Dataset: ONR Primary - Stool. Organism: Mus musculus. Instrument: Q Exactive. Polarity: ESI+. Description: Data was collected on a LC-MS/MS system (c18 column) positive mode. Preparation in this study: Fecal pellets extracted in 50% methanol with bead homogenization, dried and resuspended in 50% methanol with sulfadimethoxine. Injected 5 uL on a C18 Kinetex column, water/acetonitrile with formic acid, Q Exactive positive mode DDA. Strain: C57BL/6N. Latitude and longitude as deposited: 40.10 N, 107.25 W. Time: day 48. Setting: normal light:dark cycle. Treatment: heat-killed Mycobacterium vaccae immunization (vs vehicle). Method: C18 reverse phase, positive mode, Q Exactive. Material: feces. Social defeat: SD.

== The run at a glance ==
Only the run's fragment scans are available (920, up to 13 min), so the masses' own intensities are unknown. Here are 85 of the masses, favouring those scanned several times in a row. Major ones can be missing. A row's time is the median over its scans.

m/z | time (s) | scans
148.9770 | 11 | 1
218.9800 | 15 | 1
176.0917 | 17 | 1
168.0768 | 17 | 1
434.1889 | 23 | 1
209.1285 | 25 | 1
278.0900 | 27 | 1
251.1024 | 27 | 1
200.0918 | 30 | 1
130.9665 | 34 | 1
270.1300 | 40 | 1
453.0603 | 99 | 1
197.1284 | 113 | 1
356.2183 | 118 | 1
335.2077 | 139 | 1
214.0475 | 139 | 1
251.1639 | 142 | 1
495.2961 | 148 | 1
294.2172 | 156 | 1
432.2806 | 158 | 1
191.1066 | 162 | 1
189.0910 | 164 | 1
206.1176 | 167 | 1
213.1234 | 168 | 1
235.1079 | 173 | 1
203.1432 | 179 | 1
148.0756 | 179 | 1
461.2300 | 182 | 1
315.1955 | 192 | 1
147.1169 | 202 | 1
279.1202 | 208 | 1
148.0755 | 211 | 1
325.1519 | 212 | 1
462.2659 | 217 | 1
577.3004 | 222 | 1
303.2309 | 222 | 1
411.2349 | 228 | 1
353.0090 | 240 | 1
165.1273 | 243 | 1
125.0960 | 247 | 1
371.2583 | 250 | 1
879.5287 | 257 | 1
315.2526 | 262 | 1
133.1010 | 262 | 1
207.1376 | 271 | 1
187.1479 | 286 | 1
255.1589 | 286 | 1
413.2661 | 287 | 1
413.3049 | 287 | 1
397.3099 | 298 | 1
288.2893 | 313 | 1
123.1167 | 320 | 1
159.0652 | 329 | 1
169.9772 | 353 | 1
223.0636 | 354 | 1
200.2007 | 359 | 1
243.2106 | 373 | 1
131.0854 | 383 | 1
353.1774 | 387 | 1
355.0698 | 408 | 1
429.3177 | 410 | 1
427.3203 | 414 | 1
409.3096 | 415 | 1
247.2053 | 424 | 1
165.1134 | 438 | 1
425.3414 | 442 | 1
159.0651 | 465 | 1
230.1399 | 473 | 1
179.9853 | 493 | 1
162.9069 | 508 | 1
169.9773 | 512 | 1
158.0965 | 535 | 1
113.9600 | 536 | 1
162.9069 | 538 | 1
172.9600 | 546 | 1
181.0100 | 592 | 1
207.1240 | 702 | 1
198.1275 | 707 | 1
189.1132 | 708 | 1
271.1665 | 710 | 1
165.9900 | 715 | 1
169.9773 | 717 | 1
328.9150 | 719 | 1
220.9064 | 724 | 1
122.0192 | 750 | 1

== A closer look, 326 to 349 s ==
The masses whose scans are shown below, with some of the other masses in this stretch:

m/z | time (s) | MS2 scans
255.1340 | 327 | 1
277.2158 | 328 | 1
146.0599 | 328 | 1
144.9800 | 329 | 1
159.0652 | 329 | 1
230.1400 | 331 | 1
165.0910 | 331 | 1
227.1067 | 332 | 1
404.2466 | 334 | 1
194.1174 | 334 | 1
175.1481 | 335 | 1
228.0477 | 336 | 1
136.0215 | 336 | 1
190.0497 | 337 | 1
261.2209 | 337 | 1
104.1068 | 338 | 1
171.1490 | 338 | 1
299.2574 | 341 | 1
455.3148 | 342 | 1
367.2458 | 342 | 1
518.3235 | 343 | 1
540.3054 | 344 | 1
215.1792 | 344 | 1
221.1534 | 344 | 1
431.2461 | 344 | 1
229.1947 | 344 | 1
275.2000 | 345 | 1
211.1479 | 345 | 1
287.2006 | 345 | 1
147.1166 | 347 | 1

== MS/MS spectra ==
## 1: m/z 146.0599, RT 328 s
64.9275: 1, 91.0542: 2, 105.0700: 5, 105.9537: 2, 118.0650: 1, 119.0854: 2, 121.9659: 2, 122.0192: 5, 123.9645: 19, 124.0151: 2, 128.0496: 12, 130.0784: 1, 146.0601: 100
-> Composition C9H8NO+; not identified further.

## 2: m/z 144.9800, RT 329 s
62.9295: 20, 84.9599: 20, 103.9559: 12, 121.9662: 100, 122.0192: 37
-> Likely inorganic or metal-containing ion. Estimated probability 0.80.

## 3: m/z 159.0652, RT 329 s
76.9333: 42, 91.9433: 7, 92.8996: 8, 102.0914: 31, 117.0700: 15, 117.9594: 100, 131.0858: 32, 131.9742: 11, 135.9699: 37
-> Likely inorganic or metal-containing ion. A better scan would help confirm this. Estimated probability 0.78.

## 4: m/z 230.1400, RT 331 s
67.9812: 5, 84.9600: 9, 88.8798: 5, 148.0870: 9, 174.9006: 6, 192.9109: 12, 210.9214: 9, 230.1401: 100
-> Tentative composition C12H16N5+. A better scan would help confirm this.

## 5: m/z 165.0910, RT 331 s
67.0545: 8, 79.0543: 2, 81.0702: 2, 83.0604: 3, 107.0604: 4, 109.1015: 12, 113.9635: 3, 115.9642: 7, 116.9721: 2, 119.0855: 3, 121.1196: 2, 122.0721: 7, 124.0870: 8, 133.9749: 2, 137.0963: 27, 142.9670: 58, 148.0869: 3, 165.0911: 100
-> Composition C10H13O2+; not identified further.

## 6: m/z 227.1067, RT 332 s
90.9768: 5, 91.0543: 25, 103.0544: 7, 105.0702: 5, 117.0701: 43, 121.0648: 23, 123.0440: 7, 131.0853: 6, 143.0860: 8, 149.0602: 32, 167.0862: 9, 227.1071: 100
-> [M+H]+ of C15H14O2; best candidate, uncertain: Pinosylvin methyl ether, COc1cc(O)cc(C=Cc2ccccc2)c1. Estimated probability 0.62.
Candidates for C15H14O2 [M+H]+, with the chance of each: Pinosylvin methyl ether, COc1cc(O)cc(C=Cc2ccccc2)c1 62% | C=C1C(OC)=CC(=O)C1C=Cc1ccccc1 4% | 5-methoxy-2-[(E)-2-phenylethenyl]phenol, COc1ccc(C=Cc2ccccc2)c(O)c1 3% | none of these 31%
Peaks: m/z 91.0543 C7H7+ | m/z 103.0544 C8H7+ | m/z 105.0702 C8H9+ | m/z 117.0701 C9H9+ | m/z 121.0648 C8H9O+ | m/z 123.0440 C7H7O2+ | m/z 131.0853 C10H11+ | m/z 143.0860 C11H11+ | m/z 149.0602 C9H9O2+ | m/z 167.0862 C13H11+ | m/z 227.1071 C15H15O2+ (precursor)

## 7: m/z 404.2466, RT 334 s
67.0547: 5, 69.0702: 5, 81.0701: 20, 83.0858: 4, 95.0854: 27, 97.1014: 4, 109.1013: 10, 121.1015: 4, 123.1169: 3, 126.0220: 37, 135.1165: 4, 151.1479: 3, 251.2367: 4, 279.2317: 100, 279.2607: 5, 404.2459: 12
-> A weak lead: FA 18:2;O amide of taurine, C20H37NO5S, [M+H]+. Estimated probability 0.66.
Peaks: m/z 67.0547 C5H7+ | m/z 69.0702 C5H9+ | m/z 81.0701 C6H9+ | m/z 83.0858 C6H11+ | m/z 95.0854 C7H11+ | m/z 109.1013 C8H13+ | m/z 126.0220 C2H8NO3S+ | m/z 279.2317 C18H31O2+ | m/z 404.2459 C20H38NO5S+ (precursor)

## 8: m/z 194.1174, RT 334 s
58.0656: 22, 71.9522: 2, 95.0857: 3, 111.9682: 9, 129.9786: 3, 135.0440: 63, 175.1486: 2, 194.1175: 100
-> [M]+ of C11H16NO2; best candidate, uncertain: (4-carboxyphenyl)methyl-trimethylazanium, C[N+](C)(C)Cc1ccc(C(=O)O)cc1. Estimated probability 0.57.
Candidates for C11H16NO2 [M]+, with the chance of each: (4-carboxyphenyl)methyl-trimethylazanium, C[N+](C)(C)Cc1ccc(C(=O)O)cc1 57% | (3-carboxyphenyl)methyl-trimethylazanium, C[N+](C)(C)Cc1cccc(C(=O)O)c1 6% | none of these 37%
Peaks: m/z 58.0656 C3H8N+ | m/z 95.0857 C7H11+ | m/z 135.0440 C8H7O2+ | m/z 194.1175 C11H16NO2+ (precursor)

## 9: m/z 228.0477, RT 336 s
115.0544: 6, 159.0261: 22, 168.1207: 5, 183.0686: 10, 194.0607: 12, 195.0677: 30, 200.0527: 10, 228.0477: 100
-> Composition C13H10NOS+; not identified further. Estimated probability 1.00.
Peaks: m/z 115.0544 C9H7+ | m/z 159.0261 C10H7S+ | m/z 183.0686 C12H9NO+• | m/z 194.0607 C13H8NO+ | m/z 195.0677 C13H9NO+• | m/z 200.0527 C12H10NS+ | m/z 228.0477 C13H10NOS+ (precursor)

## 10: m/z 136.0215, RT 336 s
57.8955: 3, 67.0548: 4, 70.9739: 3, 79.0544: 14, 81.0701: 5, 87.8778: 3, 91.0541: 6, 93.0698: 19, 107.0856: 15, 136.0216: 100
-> Not annotated.

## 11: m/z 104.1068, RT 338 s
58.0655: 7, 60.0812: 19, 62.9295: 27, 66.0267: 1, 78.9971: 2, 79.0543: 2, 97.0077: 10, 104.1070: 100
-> Composition C5H14NO+; not identified further.

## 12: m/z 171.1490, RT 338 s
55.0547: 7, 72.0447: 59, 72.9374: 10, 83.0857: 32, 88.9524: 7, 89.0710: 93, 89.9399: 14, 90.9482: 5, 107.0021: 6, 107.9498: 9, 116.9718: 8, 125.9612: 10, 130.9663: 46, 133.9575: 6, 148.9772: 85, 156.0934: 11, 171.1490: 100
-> [M+H]+ of C9H18N2O; a weak lead is 3-Cyclohexyl-1,1-dimethylurea, CN(C)C(=O)NC1CCCCC1 or something close to it. Estimated probability 0.65.
Candidates for C9H18N2O [M+H]+, with the chance of each: 3-Cyclohexyl-1,1-dimethylurea, CN(C)C(=O)NC1CCCCC1 47% | none of these 53%
Peaks: m/z 55.0547 C4H7+ | m/z 72.0447 C3H6NO+ | m/z 83.0857 C6H11+ | m/z 89.0710 C3H9N2O+ | m/z 171.1490 C9H19N2O+ (precursor)

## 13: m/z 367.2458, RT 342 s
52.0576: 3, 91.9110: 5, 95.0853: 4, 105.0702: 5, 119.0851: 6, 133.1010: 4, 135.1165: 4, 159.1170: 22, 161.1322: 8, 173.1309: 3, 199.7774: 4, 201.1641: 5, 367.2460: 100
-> Tentative composition C21H35O5+. A better scan would help confirm this. Estimated probability 0.74.
Peaks: m/z 95.0853 C7H11+ | m/z 105.0702 C8H9+ | m/z 119.0851 C9H11+ | m/z 133.1010 C10H13+ | m/z 135.1165 C10H15+ | m/z 159.1170 C12H15+ | m/z 161.1322 C12H17+ | m/z 201.1641 C15H21+ | m/z 367.2460 C21H35O5+ (precursor)

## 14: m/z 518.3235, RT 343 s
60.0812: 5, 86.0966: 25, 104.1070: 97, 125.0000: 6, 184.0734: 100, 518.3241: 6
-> Lipid: LPC 18:3 (C26H48NO7P, [M+H]+). The chain is known only by its carbons and double bonds.
Peaks: m/z 60.0812 C3H10N+ | m/z 86.0966 C5H12N+ | m/z 104.1070 C5H14NO+ | m/z 125.0000 C2H6O4P+ | m/z 184.0734 C5H15NO4P+ | m/z 518.3241 C26H49NO7P+ (precursor)

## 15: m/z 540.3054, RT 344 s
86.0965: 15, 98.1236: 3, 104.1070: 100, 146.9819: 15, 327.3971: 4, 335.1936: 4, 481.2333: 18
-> Appears at about the same time as scan 14, and the two masses fit one molecule, C26H48NO7P, as [M+H]+ there and [M+Na]+ here. The ion is then C26H48NNaO7P+.
Peaks: m/z 86.0965 C5H12N+ | m/z 104.1070 C5H14NO+ | m/z 146.9819 C2H5NaO4P+ | m/z 481.2333 C23H39NaO7P+

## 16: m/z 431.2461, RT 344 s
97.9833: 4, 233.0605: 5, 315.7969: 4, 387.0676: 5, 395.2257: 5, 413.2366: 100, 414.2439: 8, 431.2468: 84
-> Losses from the precursor: H2O to 413.2366. Formula candidates: C22H39O6S+ 0.30.

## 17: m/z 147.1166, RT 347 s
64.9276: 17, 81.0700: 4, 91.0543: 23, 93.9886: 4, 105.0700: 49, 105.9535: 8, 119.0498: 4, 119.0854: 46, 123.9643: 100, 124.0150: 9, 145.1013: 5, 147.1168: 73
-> Tentative composition C11H15+. Estimated probability 0.89.
Peaks: m/z 81.0700 C6H9+ | m/z 91.0543 C7H7+ | m/z 105.0700 C8H9+ | m/z 119.0854 C9H11+ | m/z 147.1168 C11H15+ (precursor)

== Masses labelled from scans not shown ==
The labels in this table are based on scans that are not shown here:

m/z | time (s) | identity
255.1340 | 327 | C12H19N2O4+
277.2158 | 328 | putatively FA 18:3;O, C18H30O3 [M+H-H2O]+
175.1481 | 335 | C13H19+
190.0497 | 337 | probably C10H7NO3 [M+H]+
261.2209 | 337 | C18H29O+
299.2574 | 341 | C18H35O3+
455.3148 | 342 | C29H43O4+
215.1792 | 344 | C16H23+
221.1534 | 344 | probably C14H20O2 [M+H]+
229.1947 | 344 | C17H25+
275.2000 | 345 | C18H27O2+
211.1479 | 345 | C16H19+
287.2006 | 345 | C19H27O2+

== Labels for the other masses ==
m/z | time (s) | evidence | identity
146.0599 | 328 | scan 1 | probably C9H8NO+
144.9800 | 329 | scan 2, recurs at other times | probably an inorganic or metal-containing ion (perhaps background, or a peak's tail)
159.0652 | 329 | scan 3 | probably an inorganic or metal-containing ion
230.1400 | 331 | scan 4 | tentatively C12H16N5+
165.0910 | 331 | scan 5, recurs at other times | probably C10H13O2+ (perhaps background, or a peak's tail)
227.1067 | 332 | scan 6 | tentatively Pinosylvin methyl ether, C15H14O2 [M+H]+
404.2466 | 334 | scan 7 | tentatively FA 18:2;O amide of taurine, C20H37NO5S [M+H]+
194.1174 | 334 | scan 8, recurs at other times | tentatively (4-carboxyphenyl)methyl-trimethylazanium, C11H16NO2 [M]+, usually a lab contaminant (perhaps background, or a peak's tail)
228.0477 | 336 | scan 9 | C13H10NOS+
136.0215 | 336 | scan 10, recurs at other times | no label (perhaps background, or a peak's tail)
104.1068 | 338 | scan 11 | probably C5H14NO+
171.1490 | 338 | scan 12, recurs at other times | tentatively 3-Cyclohexyl-1,1-dimethylurea or an isomer, C9H18N2O [M+H]+ (perhaps background, or a peak's tail)
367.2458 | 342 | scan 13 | tentatively C21H35O5+
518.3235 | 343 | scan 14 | LPC 18:3, C26H48NO7P [M+H]+
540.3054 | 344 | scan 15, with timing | probably [M+Na]+ of the molecule that gives 518.3235 (LPC 18:3)
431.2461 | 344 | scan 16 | no label
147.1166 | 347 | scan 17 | tentatively C11H15+

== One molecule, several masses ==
- At 343 s, 2 masses probably come from one molecule, LPC 18:3 (C26H48NO7P): 518.3235 [M+H]+ and 540.3054 [M+Na]+.